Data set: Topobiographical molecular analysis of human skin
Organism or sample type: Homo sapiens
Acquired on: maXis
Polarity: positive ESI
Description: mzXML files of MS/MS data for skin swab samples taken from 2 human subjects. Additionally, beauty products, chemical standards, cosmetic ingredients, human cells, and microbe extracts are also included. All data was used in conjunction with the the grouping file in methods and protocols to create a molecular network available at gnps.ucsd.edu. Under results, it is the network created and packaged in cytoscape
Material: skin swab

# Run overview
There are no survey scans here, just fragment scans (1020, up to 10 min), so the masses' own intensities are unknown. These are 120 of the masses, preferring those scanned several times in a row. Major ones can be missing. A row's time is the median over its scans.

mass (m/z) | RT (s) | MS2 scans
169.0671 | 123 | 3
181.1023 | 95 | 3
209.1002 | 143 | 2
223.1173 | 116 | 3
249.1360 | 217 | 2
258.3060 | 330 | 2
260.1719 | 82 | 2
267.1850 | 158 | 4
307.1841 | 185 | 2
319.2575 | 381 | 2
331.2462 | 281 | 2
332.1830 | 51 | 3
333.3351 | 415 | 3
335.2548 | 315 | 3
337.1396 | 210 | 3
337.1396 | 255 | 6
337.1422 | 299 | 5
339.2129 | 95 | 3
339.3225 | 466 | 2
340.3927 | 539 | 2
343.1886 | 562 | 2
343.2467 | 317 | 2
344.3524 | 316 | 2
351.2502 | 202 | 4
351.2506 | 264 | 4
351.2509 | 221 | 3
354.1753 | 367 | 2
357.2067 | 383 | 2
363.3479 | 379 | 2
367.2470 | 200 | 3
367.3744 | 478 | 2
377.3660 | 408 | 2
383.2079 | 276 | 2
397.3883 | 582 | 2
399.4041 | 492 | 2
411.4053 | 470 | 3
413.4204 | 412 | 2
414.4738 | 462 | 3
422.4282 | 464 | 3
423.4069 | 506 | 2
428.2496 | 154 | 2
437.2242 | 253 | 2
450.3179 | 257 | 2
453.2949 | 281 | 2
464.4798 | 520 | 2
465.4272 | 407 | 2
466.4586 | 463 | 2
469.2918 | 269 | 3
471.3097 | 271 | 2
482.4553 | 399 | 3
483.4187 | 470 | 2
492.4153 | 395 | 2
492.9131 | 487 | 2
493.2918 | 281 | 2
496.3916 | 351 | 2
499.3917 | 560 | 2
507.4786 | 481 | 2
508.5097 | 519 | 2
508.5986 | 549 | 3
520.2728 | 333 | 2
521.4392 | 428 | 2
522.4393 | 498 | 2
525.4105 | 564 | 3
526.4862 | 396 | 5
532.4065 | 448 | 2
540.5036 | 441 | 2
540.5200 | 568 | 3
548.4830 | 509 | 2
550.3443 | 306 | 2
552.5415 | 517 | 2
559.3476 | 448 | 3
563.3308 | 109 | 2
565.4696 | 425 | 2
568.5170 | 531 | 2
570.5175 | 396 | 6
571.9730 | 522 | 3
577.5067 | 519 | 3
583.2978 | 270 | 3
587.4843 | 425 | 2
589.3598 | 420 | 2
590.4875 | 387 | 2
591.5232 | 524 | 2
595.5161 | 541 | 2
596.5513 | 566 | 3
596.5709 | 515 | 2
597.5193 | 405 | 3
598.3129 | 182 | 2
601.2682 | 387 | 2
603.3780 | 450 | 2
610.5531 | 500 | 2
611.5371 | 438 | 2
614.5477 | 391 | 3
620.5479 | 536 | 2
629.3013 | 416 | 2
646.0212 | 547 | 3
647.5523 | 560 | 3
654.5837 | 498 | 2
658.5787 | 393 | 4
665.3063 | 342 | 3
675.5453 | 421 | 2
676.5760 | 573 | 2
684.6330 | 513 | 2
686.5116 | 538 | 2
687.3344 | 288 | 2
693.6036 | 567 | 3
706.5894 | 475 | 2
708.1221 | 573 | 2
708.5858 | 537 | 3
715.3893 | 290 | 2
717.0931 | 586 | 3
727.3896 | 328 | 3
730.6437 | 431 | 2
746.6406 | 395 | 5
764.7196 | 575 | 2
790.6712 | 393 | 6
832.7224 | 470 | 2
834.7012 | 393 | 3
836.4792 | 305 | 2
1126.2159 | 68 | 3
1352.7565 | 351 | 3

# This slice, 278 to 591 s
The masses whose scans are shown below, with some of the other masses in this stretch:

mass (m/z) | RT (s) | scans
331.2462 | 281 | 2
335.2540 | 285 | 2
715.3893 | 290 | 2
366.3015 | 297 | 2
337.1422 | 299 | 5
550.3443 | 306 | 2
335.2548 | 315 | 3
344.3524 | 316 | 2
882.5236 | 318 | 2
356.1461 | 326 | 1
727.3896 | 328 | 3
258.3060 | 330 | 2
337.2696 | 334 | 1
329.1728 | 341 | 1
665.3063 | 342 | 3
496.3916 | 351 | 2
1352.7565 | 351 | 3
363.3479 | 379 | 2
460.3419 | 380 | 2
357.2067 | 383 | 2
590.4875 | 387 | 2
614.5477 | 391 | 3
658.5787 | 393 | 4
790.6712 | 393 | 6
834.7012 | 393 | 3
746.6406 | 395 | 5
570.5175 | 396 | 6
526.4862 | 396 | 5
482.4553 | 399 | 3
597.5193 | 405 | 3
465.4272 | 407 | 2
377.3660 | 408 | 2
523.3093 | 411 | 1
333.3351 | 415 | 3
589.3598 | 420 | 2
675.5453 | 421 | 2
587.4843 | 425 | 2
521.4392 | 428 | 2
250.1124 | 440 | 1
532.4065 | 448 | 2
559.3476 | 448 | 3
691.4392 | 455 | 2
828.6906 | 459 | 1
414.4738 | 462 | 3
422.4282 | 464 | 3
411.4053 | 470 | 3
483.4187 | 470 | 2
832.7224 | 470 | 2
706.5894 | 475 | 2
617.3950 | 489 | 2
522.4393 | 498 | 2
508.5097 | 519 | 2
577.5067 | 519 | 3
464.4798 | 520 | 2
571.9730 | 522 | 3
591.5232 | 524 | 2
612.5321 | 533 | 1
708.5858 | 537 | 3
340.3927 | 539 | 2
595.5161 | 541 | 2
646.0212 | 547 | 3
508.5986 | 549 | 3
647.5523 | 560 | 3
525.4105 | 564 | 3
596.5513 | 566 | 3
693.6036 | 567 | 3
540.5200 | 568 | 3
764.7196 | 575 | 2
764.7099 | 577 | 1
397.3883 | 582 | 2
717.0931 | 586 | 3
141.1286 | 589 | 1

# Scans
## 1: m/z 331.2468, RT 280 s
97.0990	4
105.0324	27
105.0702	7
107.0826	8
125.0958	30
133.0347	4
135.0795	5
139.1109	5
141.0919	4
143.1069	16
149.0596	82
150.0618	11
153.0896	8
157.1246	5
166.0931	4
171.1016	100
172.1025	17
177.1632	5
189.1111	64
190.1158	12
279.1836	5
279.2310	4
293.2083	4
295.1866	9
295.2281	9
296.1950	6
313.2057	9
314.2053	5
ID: Tentatively 9-(9-hydroxynonoxy)-9-oxononanoic acid, O=C(O)CCCCCCCC(=O)OCCCCCCCCCO (C18H34O5, [M+H]+).
Possible structures for C18H34O5 [M+H]+ (probability): 9-(9-hydroxynonoxy)-9-oxononanoic acid, O=C(O)CCCCCCCC(=O)OCCCCCCCCCO: 61% | something else: 39%
Peaks: 295.2281: C18H31O3+ (loss of 2 H2O) | 189.1111: C9H17O4+ | 177.1632: C13H21+ | 171.1016: C9H15O3+ | 153.0896: C9H13O2+ | 149.0596: C9H9O2+ | 143.1069: C8H15O2+ | 139.1109: C9H15O+ | 135.0795: C9H11O+ | 125.0958: C8H13O+ | 105.0702: C8H9+ | 105.0324: C7H5O+ | 97.0990: C7H13+

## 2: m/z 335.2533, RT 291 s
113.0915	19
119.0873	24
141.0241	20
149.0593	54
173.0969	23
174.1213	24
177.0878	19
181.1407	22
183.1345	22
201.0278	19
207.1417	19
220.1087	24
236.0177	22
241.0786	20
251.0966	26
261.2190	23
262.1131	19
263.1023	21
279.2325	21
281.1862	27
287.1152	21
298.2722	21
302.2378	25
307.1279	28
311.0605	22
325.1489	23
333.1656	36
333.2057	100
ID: Best ion formula, uncertain: C19H36NaO3+. This ion alone may not settle the call. Some main peaks are unassigned, so the spectrum may be mixed.

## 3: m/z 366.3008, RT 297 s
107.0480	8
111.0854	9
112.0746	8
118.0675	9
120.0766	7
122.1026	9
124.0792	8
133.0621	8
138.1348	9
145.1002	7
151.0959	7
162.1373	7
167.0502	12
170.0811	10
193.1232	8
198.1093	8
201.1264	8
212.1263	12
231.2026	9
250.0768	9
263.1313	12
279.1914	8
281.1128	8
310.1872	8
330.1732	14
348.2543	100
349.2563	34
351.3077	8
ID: Best ion formula, uncertain: C22H40NO3+.

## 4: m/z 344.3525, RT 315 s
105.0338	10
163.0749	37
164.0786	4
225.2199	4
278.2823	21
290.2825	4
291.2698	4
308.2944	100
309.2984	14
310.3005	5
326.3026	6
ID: Best ion formula, uncertain: C21H46NO2+. A better scan would help confirm this. Some main peaks are unassigned, so the spectrum may be mixed.

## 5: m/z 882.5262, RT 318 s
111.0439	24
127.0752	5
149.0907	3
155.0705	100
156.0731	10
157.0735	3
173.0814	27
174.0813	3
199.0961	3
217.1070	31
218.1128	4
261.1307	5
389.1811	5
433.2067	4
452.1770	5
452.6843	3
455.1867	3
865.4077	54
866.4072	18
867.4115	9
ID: Best ion formula, uncertain: C46H76NO15+.
Peaks: 452.1770: C18H30NO12+ | 433.2067: C20H33O10+ | 261.1307: C12H21O6+ | 217.1070: C10H17O5+ | 173.0814: C8H13O4+ | 155.0705: C8H11O3+ | 127.0752: C7H11O2+ | 111.0439: C6H7O2+

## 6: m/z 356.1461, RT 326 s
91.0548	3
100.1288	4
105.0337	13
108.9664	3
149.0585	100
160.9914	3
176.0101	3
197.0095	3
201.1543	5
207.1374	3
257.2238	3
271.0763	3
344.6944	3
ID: Best ion formula, uncertain: C20H22NO5+. A better scan would help confirm this.
Peaks: 149.0585: C9H9O2+ | 105.0337: C7H5O+

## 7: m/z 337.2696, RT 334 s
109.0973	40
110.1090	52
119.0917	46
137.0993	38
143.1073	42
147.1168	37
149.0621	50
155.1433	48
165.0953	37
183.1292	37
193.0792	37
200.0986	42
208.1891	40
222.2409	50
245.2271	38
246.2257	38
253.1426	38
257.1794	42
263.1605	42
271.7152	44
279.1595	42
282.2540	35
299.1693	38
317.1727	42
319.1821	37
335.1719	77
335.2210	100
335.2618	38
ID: Best ion formula, uncertain: C19H38NaO3+. This ion alone may not settle the call.

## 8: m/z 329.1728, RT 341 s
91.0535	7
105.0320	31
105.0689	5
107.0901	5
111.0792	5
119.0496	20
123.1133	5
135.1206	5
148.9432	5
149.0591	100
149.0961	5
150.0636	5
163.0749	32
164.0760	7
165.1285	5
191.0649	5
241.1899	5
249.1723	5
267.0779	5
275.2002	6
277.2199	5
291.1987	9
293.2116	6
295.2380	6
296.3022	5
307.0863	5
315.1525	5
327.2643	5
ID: Best ion formula, uncertain: C20H25O4+.
Peaks: 163.0749: C10H11O2+ | 149.0961: C10H13O+ | 149.0591: C9H9O2+ | 119.0496: C8H7O+ | 111.0792: C7H11O+ | 105.0689: C8H9+ | 105.0320: C7H5O+ | 91.0535: C7H7+

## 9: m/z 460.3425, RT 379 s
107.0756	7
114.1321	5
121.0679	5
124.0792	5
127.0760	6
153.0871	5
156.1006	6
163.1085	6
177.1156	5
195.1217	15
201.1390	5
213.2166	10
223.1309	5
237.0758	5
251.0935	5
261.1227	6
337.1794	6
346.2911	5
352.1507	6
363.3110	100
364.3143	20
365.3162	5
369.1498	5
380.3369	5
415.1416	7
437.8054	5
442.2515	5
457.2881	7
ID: Best ion formula, uncertain: C28H46NO4+.
Peaks: 346.2911: C19H40NO4+ | 223.1309: C13H19O3+ | 156.1006: C8H14NO2+ | 127.0760: C7H11O2+

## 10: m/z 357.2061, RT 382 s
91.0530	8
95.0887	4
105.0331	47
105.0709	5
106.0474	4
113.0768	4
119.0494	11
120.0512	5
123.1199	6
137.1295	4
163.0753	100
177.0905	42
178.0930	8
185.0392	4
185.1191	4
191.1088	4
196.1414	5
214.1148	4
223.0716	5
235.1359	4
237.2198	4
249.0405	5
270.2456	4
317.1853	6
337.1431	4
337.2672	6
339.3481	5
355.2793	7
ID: Ion C22H29O4+, likely [M+H]+ of C22H28O4; structure open.
Peaks: 177.0905: C11H13O2+ | 163.0753: C10H11O2+ | 119.0494: C8H7O+ | 105.0709: C8H9+ | 105.0331: C7H5O+ | 91.0530: C7H7+

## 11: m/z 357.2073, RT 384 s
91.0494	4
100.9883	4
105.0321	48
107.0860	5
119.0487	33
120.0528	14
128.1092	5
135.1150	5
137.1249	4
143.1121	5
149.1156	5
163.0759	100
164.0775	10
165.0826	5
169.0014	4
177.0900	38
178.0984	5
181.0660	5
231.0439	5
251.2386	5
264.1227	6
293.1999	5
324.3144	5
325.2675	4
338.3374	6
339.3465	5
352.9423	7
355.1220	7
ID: Ion C22H29O4+, likely [M+H]+ of C22H28O4; structure open.
Peaks: 177.0900: C11H13O2+ | 163.0759: C10H11O2+ | 149.1156: C7H17O3+ | 135.1150: C10H15+ | 119.0487: C8H7O+ | 107.0860: C8H11+ | 105.0321: C7H5O+ | 100.9883: C3HO4+

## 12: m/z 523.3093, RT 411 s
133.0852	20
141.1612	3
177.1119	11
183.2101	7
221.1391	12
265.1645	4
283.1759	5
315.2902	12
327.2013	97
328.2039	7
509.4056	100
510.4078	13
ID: Best ion formula, uncertain: C32H43O6+. A better scan would help confirm this. Some main peaks are unassigned, so the spectrum may be mixed.

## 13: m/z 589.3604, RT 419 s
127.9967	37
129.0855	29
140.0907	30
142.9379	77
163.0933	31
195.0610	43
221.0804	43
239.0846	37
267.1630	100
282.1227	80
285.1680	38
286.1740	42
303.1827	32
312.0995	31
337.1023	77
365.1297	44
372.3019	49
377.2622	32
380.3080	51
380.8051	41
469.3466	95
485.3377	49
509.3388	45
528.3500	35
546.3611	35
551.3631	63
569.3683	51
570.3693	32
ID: Best ion formula, uncertain: C27H57O11S+. This ion alone may not settle the call.

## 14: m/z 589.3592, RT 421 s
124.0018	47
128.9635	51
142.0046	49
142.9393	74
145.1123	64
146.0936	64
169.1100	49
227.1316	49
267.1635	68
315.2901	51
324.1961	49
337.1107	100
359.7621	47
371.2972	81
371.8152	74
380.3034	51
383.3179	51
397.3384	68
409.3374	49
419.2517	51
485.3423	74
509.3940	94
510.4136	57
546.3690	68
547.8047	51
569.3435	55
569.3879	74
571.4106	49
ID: Best ion formula, uncertain: C27H57O11S+. This ion alone may not settle the call.

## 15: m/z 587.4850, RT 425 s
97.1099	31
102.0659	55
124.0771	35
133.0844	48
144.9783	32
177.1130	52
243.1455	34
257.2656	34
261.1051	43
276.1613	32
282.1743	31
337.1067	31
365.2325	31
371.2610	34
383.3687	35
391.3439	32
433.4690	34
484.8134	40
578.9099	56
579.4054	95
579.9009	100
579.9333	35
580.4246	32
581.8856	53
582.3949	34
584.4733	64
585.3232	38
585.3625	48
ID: Best ion formula, uncertain: C34H67O7+. A better scan would help confirm this.

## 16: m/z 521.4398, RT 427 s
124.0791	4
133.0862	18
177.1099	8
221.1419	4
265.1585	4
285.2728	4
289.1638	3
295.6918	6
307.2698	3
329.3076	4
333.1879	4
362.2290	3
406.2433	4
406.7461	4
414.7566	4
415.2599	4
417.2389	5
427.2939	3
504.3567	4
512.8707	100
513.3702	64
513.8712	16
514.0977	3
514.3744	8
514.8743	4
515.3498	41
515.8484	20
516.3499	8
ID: Best ion formula, uncertain: C29H61O7+.

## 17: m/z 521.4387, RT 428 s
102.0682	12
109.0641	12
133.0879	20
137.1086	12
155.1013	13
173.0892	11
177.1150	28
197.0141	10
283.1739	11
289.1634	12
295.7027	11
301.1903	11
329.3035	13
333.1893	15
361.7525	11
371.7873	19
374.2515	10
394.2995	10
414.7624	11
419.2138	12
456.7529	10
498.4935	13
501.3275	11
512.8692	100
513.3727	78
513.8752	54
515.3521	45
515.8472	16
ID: Best ion formula, uncertain: C29H61O7+.

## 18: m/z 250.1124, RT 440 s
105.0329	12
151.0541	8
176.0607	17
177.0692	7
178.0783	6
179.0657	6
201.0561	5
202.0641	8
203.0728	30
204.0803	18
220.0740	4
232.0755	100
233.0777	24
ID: Probably not a sample metabolite as such: calcium adduct ion, CaC12H20NO2+.

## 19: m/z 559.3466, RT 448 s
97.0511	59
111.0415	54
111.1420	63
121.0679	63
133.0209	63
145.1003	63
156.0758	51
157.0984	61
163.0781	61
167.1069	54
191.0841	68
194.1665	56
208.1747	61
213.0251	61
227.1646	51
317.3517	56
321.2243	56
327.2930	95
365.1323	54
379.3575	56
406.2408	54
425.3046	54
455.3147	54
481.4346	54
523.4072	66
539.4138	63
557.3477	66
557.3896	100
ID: Best ion formula, uncertain: C26H55O10S+. This ion alone may not settle the call.

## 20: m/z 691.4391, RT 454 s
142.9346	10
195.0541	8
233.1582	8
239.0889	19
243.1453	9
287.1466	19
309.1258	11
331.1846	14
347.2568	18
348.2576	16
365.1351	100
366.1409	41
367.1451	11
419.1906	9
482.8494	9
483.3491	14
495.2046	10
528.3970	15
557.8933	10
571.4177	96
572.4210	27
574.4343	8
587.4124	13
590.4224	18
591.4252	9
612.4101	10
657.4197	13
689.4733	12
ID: Ion C34H68KO11+, likely [M+K]+ of C34H68O11; structure open. This ion alone may not settle the call.
Peaks: 587.4124: C32H59O9+ | 571.4177: C32H59O8+ | 483.3491: C24H51O9+ | 347.2568: C22H35O3+ | 287.1466: C14H23O6+ | 239.0889: C12H15O5+ | 195.0541: C12H12K+

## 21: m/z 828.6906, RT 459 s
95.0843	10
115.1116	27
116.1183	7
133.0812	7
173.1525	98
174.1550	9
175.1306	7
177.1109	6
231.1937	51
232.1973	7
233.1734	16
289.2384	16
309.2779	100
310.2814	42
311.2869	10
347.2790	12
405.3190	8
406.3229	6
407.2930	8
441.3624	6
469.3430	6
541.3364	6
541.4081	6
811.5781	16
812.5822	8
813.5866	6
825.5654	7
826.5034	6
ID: Best ion formula, uncertain: C48H94NO9+.
Peaks: 541.4081: C31H57O7+ | 407.2930: C28H39O2+ | 405.3190: C22H45O6+ | 347.2790: C19H39O5+ | 309.2779: C20H37O2+ | 233.1734: C12H25O4+ | 231.1937: C13H27O3+ | 175.1306: C9H19O3+ | 173.1525: C10H21O2+ | 115.1116: C7H15O+ | 95.0843: C7H11+

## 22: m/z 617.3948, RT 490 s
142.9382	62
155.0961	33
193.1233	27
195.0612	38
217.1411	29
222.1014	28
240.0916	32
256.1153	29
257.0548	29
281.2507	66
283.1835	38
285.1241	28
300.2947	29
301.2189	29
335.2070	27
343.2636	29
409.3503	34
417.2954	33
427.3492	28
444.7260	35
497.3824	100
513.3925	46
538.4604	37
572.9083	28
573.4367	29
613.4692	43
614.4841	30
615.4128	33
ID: Best ion formula, uncertain: C29H61O11S+. This ion alone may not settle the call.

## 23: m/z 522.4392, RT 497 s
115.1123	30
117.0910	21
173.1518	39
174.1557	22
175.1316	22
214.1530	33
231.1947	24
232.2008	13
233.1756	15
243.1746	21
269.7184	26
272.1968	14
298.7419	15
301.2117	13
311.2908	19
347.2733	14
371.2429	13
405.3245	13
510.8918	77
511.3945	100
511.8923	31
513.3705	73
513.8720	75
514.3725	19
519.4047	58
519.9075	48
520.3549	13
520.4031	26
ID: Best ion formula, uncertain: C28H60NO7+. A better scan would help confirm this. Some main peaks are unassigned, so the spectrum may be mixed.

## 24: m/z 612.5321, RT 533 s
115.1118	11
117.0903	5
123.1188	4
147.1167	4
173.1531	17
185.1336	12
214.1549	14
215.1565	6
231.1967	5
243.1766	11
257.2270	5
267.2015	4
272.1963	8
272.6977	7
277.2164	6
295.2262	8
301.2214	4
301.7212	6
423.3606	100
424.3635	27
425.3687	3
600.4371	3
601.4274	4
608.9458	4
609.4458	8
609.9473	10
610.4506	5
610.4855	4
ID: Best ion formula, uncertain: C40H70NO3+.
Peaks: 423.3606: C30H47O+ | 295.2262: C18H31O3+ | 277.2164: C18H29O2+ | 272.1963: C18H26NO+ | 257.2270: C19H29+ | 185.1336: C14H17+ | 173.1531: C10H21O2+ | 117.0903: C6H13O2+ | 115.1118: C7H15O+

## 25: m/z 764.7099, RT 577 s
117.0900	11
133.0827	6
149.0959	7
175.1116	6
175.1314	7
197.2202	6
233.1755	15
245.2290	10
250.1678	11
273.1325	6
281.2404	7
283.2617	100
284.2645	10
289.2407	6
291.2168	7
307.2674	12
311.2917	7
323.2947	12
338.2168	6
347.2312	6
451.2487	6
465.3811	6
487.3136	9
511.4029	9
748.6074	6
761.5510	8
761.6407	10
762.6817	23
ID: Best ion formula, uncertain: C48H94NO5+. A better scan would help confirm this.
Peaks: 323.2947: C21H39O2+ | 311.2917: C20H39O2+ | 291.2168: C15H31O5+ | 283.2617: C18H35O2+ | 175.1314: C9H19O3+ | 175.1116: C12H15O+ | 149.0959: C10H13O+ | 117.0900: C6H13O2+

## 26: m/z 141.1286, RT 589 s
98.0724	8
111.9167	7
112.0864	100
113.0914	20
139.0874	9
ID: Best ion formula, uncertain: C9H17O+.
Possible structures for C9H16O [M+H]+ (probability): 3-nonen-2-one, CCCCCC=CC(C)=O: 10% | something else: 90%

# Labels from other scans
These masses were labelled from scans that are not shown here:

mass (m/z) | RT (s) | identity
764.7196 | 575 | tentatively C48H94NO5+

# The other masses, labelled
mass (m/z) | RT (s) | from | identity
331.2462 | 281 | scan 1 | tentatively 9-(9-hydroxynonoxy)-9-oxononanoic acid, C18H34O5 [M+H]+
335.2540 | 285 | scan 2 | tentatively C19H36NaO3+ (the spectrum may be mixed)
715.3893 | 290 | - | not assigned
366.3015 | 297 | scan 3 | tentatively C22H40NO3+
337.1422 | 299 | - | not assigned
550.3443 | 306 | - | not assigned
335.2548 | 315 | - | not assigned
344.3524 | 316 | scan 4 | tentatively C21H46NO2+ (the spectrum may be mixed)
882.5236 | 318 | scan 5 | tentatively C46H76NO15+
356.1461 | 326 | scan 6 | tentatively C20H22NO5+
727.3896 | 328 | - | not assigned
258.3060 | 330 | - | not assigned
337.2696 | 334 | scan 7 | tentatively C19H38NaO3+
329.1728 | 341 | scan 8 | tentatively C20H25O4+
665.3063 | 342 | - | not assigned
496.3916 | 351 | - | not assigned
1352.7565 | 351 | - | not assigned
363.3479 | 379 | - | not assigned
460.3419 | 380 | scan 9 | tentatively C28H46NO4+
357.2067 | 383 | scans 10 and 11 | probably C22H28O4 [M+H]+
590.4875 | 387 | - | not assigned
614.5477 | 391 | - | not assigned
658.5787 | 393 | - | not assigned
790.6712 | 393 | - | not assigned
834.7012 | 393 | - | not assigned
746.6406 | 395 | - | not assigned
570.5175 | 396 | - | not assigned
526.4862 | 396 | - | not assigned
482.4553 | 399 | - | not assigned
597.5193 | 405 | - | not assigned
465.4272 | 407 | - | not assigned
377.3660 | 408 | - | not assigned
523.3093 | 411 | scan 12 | tentatively C32H43O6+ (the spectrum may be mixed)
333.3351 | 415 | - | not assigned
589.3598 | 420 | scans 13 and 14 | tentatively C27H57O11S+
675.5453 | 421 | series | probably a PEG-type polymer or detergent, in a series with steps of C2H4O
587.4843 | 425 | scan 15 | tentatively C34H67O7+, in a PEG-type series, so probably a contaminant
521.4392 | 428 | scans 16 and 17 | tentatively C29H61O7+, in a PEG-type series, so probably a contaminant
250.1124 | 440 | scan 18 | probably a calcium adduct ion
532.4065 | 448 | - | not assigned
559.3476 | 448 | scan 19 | tentatively C26H55O10S+
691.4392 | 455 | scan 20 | probably C34H68O11 [M+K]+
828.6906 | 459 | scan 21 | tentatively C48H94NO9+
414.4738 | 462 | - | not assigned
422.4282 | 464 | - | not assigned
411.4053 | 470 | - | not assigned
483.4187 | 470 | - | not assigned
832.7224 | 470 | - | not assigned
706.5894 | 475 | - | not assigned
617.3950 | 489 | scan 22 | tentatively C29H61O11S+
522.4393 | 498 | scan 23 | tentatively C28H60NO7+ (the spectrum may be mixed)
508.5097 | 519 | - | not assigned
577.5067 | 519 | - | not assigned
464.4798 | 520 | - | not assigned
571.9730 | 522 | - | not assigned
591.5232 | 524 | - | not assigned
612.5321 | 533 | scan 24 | tentatively C40H70NO3+
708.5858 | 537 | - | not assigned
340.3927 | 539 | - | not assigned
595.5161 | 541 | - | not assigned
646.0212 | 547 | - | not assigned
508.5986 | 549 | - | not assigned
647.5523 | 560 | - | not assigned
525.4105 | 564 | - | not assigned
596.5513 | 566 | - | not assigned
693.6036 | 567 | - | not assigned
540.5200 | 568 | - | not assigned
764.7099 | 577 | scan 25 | tentatively C48H94NO5+
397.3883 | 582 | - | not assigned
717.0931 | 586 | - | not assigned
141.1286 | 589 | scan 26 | tentatively C9H17O+